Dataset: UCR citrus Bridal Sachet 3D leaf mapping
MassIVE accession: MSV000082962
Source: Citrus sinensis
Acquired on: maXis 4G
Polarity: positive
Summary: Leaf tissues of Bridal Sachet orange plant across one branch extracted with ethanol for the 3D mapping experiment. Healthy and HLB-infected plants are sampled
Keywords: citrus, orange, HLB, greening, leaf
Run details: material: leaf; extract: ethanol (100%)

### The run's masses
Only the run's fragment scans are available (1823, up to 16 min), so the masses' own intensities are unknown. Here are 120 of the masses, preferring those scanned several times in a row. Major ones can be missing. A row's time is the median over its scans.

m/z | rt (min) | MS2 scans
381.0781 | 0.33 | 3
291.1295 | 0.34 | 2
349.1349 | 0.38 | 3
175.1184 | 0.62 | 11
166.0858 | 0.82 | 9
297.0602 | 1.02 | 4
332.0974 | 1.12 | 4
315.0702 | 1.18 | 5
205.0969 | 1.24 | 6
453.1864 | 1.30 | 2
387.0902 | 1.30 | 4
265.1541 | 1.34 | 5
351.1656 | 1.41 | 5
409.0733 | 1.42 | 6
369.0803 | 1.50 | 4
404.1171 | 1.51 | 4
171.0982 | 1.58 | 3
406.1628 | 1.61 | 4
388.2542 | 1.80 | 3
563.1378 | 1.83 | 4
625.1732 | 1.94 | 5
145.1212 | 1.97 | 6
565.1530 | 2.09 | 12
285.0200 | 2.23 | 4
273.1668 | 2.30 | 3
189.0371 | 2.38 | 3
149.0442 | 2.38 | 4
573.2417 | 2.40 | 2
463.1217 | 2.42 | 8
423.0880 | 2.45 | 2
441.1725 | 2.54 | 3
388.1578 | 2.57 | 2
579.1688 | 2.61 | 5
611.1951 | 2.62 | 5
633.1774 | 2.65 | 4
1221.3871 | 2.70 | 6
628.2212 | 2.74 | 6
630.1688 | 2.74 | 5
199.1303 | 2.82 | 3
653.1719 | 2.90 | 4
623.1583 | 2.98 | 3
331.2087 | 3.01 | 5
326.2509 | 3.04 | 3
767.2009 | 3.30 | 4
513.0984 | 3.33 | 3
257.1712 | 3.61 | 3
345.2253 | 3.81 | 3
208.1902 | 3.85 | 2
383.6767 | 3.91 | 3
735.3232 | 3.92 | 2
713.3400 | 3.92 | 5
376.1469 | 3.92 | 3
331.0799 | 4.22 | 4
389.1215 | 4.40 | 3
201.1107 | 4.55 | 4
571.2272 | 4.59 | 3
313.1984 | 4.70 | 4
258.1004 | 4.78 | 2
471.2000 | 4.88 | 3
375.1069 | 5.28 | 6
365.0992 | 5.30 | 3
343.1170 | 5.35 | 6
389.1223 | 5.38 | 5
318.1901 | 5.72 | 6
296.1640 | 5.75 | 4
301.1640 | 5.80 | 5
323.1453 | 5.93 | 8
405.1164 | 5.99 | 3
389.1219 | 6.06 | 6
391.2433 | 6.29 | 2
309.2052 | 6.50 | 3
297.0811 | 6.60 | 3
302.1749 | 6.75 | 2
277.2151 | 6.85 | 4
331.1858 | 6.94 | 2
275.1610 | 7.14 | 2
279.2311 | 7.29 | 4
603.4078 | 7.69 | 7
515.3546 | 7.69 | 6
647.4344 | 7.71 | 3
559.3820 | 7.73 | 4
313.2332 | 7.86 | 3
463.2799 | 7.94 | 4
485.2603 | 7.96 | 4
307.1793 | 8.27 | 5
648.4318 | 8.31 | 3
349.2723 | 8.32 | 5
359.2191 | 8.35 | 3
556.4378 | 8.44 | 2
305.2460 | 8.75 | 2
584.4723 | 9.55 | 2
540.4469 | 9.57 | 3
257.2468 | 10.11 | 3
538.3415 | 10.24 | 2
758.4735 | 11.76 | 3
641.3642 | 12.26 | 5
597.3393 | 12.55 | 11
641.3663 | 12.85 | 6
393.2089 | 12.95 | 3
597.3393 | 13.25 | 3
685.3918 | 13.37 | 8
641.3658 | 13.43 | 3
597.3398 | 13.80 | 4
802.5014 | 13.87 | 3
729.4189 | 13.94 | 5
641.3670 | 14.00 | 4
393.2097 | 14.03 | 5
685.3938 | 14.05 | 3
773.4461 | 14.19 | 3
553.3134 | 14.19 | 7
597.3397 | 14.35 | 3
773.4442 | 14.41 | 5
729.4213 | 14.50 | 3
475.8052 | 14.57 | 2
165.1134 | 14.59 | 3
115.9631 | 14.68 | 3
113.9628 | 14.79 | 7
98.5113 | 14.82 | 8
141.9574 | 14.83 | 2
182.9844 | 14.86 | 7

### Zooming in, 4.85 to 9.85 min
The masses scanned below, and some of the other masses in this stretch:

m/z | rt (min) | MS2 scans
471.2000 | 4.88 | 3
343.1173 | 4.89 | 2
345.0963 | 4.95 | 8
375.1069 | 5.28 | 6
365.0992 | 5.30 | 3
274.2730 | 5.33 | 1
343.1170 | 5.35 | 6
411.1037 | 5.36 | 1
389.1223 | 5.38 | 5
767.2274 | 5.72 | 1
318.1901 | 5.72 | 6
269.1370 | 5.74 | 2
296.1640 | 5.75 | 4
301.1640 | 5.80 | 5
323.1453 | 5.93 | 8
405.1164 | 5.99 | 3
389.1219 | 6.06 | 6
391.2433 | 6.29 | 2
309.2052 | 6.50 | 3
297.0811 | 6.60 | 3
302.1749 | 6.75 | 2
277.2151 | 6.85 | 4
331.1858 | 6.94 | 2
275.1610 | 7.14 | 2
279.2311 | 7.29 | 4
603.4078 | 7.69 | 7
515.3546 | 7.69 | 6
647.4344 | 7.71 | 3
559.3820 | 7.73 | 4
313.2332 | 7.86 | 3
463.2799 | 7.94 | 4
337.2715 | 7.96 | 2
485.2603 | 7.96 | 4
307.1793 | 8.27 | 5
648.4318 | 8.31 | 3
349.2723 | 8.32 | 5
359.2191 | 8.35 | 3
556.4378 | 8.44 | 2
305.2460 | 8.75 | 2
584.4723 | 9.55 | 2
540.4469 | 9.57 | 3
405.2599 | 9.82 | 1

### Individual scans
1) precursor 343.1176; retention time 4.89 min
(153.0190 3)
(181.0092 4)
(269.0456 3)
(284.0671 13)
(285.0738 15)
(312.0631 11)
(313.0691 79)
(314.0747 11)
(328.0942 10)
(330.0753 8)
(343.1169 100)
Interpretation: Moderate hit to 6-Demethoxytangeretin, c1(-c2cc(=O)c3c(OC)cc(OC)c(OC)c3o2)ccc(OC)cc1; C19H18O6 as [M+H]+. The formula is firmer than the structure.
Assigned peaks:
343.1169 = precursor
313.0691 = C17H13O6+
285.0738 = C16H13O5+
153.0190 = C7H5O4+

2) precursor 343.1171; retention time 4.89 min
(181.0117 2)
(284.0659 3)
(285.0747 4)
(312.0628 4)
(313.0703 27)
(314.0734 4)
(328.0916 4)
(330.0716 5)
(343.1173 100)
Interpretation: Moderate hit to 6-Demethoxytangeretin, COc1ccc(-c2cc(=O)c3c(OC)cc(OC)c(OC)c3o2)cc1; C19H18O6 as [M+H]+. The formula is firmer than the structure.
Assigned peaks:
343.1173 = precursor
313.0703 = C17H13O6+
285.0747 = C16H13O5+
181.0117 = C8H5O5+

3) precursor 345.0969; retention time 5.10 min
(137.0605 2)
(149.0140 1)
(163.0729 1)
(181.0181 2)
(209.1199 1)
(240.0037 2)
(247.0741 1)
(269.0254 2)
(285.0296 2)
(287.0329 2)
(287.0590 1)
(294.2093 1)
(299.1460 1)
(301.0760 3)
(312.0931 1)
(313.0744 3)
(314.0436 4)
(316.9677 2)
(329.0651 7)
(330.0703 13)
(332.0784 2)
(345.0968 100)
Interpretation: Likely formula C18H16O7 ([M+H]+, ion C18H17O7+).
Assigned peaks:
345.0968 = precursor
329.0651 = C17H13O7+
247.0741 = C17H11O2+
137.0605 = C8H9O2+
Possible structures for C18H16O7 [M+H]+ (probability):
Cirsilineol, COc1cc(-c2cc(=O)c3c(O)c(OC)c(OC)cc3o2)ccc1O 10%
not listed 90%

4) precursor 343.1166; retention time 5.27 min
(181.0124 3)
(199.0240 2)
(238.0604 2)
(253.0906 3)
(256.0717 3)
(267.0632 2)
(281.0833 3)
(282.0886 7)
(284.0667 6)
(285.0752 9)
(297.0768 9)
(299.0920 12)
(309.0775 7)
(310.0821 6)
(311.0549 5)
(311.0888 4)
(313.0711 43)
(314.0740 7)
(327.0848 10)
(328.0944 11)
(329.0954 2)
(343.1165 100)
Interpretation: [M+H]+, C19H18O6, COc1ccc(-c2cc(=O)c3c(OC)c(OC)c(OC)cc3o2)cc1, Scutellarein tetramethyl ether [level 2].
Assigned peaks:
343.1165 = precursor
327.0848 = C18H15O6+
313.0711 = C17H13O6+
311.0888 = C18H15O5+
309.0775 = C18H13O5+
299.0920 = C17H15O5+
297.0768 = C17H13O5+
285.0752 = C16H13O5+
267.0632 = C16H11O4+
199.0240 = C8H7O6+
181.0124 = C8H5O5+

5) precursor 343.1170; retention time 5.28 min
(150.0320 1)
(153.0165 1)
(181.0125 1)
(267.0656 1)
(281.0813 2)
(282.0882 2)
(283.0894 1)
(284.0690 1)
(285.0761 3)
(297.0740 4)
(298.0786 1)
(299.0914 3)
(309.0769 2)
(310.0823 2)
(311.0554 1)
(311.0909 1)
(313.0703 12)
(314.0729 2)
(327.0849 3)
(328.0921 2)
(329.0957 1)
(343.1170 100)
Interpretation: Level 2: Scutellarein tetramethyl ether | C19H18O6 | [M+H]+ | COc1ccc(-c2cc(=O)c3c(OC)c(OC)c(OC)cc3o2)cc1.
Assigned peaks:
343.1170 = precursor
327.0849 = C18H15O6+
313.0703 = C17H13O6+
311.0909 = C18H15O5+
309.0769 = C18H13O5+
299.0914 = C17H15O5+
297.0740 = C17H13O5+
285.0761 = C16H13O5+
281.0813 = C17H13O4+
267.0656 = C16H11O4+
181.0125 = C8H5O5+
153.0165 = C7H5O4+

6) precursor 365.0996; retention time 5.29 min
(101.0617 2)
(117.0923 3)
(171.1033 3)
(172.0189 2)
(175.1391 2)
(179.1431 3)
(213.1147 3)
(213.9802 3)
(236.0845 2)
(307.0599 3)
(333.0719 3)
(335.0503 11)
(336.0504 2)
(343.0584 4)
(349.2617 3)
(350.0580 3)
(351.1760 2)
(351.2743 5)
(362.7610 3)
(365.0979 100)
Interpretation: Comes out with scan 4, and the two masses fit one molecule, C19H18O6, as [M+H]+ there and [M+Na]+ here. That would make the ion C19H18NaO6+.

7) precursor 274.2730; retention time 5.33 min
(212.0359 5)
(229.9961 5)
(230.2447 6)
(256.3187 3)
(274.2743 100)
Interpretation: Ion formula probably C16H36NO2+.

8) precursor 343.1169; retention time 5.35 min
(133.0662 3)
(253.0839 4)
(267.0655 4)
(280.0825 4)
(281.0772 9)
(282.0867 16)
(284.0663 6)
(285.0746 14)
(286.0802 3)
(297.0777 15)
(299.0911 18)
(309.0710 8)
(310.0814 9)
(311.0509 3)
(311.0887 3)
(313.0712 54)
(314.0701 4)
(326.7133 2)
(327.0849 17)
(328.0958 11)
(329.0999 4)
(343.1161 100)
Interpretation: Tentative: Scutellarein tetramethyl ether (C19H18O6, [M+H]+), COc1ccc(-c2cc(=O)c3c(OC)c(OC)c(OC)cc3o2)cc1, or a close isomer.
Assigned peaks:
343.1161 = precursor
327.0849 = C18H15O6+
313.0712 = C17H13O6+
311.0887 = C18H15O5+
299.0911 = C17H15O5+
285.0746 = C16H13O5+
281.0772 = C17H13O4+
267.0655 = C16H11O4+
253.0839 = C16H13O3+

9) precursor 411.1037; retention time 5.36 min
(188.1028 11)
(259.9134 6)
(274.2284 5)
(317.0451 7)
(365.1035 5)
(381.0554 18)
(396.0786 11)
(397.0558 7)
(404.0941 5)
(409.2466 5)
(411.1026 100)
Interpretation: Tentatively Myricetin 3,7,3',4',5'-O-Methylether, COc1cc(O)c2c(=O)c(OC)c(-c3cc(OC)c(OC)c(OC)c3)oc2c1 (C20H20O8, [M+Na]+).

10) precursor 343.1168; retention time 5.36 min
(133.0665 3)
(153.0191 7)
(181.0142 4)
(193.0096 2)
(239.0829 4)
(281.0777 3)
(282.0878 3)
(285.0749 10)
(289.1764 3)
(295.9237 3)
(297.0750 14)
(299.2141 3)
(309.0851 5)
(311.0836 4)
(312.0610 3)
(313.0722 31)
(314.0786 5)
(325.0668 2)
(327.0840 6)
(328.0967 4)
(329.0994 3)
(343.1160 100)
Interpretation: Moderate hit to Scutellarein tetramethyl ether, COc1ccc(-c2cc(=O)c3c(OC)c(OC)c(OC)cc3o2)cc1; C19H18O6 as [M+H]+. The formula is firmer than the structure.
Assigned peaks:
343.1160 = precursor
327.0840 = C18H15O6+
313.0722 = C17H13O6+
297.0750 = C17H13O5+
285.0749 = C16H13O5+
281.0777 = C17H13O4+
181.0142 = C8H5O5+
153.0191 = C7H5O4+

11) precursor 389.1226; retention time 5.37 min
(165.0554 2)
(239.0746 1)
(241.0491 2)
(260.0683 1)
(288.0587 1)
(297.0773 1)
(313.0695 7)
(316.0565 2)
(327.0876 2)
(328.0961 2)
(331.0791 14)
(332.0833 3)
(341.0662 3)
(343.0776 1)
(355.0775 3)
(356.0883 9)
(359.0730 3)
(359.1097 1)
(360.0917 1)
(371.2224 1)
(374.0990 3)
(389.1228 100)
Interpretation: Appears at about the same time as scan 9, and together they fit one molecule, C20H20O8, as [M+Na]+ there and [M+H]+ here. From this scan alone: Artemetin, COc1ccc(-c2oc3cc(OC)c(OC)c(O)c3c(=O)c2OC)cc1OC or a close isomer (C20H20O8, [M+H]+).
Assigned peaks:
389.1228 = precursor
359.1097 = C19H19O7+
359.0730 = C18H15O8+
355.0775 = C19H15O7+
343.0776 = C18H15O7+
341.0662 = C18H13O7+
331.0791 = C17H15O7+
327.0876 = C18H15O6+
313.0695 = C17H13O6+
297.0773 = C17H13O5+
241.0491 = C14H9O4+
239.0746 = C8H15O8+
165.0554 = C9H9O3+
Possible structures for C20H20O8 [M+H]+ (probability):
Artemetin, COc1ccc(-c2oc3cc(OC)c(OC)c(O)c3c(=O)c2OC)cc1OC 21%
not listed 79%

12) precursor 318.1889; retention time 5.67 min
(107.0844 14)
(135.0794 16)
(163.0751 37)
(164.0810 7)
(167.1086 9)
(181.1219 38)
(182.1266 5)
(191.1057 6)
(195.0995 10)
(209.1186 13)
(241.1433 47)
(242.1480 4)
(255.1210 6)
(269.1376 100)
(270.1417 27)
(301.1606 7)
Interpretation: Likely formula C15H24O6 ([M+NH4]+, ion C15H28NO6+).
Assigned peaks:
301.1606 = C15H25O6+
269.1376 = C14H21O5+
255.1210 = C13H19O5+
241.1433 = C13H21O4+
191.1057 = C12H15O2+
181.1219 = C11H17O2+
163.0751 = C10H11O2+
135.0794 = C9H11O+
107.0844 = C8H11+

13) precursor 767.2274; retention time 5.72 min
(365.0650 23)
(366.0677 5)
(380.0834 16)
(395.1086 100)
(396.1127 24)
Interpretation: The ion is C40H40NaO14+.

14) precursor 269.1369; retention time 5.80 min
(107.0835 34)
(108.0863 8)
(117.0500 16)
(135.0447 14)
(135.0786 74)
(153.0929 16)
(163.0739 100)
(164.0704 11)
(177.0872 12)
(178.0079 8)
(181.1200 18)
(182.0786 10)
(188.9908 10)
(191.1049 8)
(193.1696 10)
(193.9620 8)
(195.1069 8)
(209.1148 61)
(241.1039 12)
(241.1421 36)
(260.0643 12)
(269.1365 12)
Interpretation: The ion is C14H21O5+.
Assigned peaks:
269.1365 = precursor
241.1421 = C13H21O4+
241.1039 = C12H17O5+
209.1148 = C12H17O3+
191.1049 = C12H15O2+
181.1200 = C11H17O2+
163.0739 = C10H11O2+
135.0786 = C9H11O+
135.0447 = C8H7O2+

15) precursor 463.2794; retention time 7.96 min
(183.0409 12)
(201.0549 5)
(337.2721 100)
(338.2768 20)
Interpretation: Likely formula C23H43O7P ([M+H]+, ion C23H44O7P+). Class: Glycerophospholipids.
Assigned peaks:
337.2721 = C21H37O3+
201.0549 = C12H9O3+
183.0409 = C5H12O5P+
Possible structures for C23H43O7P [M+H]+ (probability):
CCCCCC=CCC=CCCCCCCCC(=O)OCC(O)COP(=O)(O)OCC 50%
CCCCCC=CCC=CCCCCCCCC(=O)OCC(O)COP(=O)(OC)OC (in silico) 4%
CCCCCC=CCC=CCCCCCCCC(=O)OC(CO)COP(=O)(O)OCC (in silico) 3%
not listed 43%

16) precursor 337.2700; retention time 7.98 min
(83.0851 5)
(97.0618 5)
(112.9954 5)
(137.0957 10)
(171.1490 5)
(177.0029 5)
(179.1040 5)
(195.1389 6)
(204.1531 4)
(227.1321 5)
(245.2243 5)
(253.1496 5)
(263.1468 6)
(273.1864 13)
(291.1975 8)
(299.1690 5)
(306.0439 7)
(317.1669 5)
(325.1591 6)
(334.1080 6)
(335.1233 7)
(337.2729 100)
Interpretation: Low-mass fragments fit 83.0851 C6H11+.

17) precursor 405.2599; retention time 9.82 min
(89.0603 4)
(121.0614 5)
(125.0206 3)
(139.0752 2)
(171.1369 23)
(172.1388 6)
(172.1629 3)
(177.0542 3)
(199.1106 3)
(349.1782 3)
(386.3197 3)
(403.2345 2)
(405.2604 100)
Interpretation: The ion is C22H38NaO5+. Another ion of the same compound would help confirm this.
Assigned peaks:
405.2604 = precursor
199.1106 = C14H15O+
177.0542 = C10H9O3+
171.1369 = C10H19O2+
139.0752 = C8H11O2+
125.0206 = C4H6NaO3+
121.0614 = C6H10NaO+

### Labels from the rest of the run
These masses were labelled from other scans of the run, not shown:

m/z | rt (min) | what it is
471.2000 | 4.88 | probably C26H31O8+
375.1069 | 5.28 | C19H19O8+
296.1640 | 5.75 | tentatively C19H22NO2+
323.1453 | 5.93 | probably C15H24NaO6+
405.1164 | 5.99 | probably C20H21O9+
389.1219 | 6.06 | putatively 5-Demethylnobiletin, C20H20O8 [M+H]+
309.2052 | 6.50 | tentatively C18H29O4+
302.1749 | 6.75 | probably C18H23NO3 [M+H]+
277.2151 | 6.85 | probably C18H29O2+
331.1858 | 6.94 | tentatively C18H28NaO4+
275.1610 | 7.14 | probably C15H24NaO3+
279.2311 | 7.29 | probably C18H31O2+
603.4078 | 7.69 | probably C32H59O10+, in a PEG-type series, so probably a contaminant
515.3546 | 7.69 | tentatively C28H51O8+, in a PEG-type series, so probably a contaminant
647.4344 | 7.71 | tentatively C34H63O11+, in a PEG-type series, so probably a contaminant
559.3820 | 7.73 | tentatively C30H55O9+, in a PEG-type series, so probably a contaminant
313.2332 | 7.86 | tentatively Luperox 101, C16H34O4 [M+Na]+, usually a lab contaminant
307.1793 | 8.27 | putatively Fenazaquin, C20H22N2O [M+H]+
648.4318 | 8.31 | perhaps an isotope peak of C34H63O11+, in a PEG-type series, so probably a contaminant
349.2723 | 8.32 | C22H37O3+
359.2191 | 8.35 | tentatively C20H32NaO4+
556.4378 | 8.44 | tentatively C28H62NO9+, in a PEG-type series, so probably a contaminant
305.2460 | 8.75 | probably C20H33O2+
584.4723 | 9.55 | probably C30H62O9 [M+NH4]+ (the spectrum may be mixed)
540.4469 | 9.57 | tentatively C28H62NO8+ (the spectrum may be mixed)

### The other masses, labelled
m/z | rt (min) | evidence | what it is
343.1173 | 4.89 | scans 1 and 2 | tentatively 6-Demethoxytangeretin or an isomer, C19H18O6 [M+H]+
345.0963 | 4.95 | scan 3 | probably C18H16O7 [M+H]+
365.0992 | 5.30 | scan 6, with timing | probably [M+Na]+ of the molecule that gives 343.1170 (putatively Scutellarein tetramethyl ether)
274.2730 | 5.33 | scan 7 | tentatively C16H36NO2+
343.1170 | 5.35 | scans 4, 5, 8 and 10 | putatively Scutellarein tetramethyl ether, C19H18O6 [M+H]+
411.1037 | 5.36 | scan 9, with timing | tentatively Myricetin 3,7,3',4',5'-O-Methylether, C20H20O8 [M+Na]+, though it may just be [M+Na]+ of the molecule that gives 389.1223 (Artemetin or an isomer)
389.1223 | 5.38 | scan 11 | Artemetin or an isomer, C20H20O8 [M+H]+
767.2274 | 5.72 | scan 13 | C40H40NaO14+
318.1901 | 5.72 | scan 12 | probably C15H24O6 [M+NH4]+
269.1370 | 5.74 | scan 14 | C14H21O5+
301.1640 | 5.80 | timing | probably [M+H]+ of the molecule that gives 318.1901 (C15H24O6)
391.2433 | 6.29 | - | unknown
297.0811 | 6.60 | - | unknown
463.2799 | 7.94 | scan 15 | probably C23H43O7P [M+H]+
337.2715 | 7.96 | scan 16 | unknown
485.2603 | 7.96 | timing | probably [M+Na]+ of the molecule that gives 463.2799 (C23H43O7P)
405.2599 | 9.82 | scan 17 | probably C22H38NaO5+

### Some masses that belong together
- At 5.35 min, 2 masses probably come from one molecule, putatively Scutellarein tetramethyl ether (C19H18O6): 343.1170 [M+H]+ and 365.0992 [M+Na]+.
- At 5.72 min, 2 masses probably come from one molecule, C15H24O6: 318.1901 [M+NH4]+ and 301.1640 [M+H]+.
- At 7.94 min, 2 masses probably come from one molecule, C23H43O7P: 463.2799 [M+H]+ and 485.2603 [M+Na]+.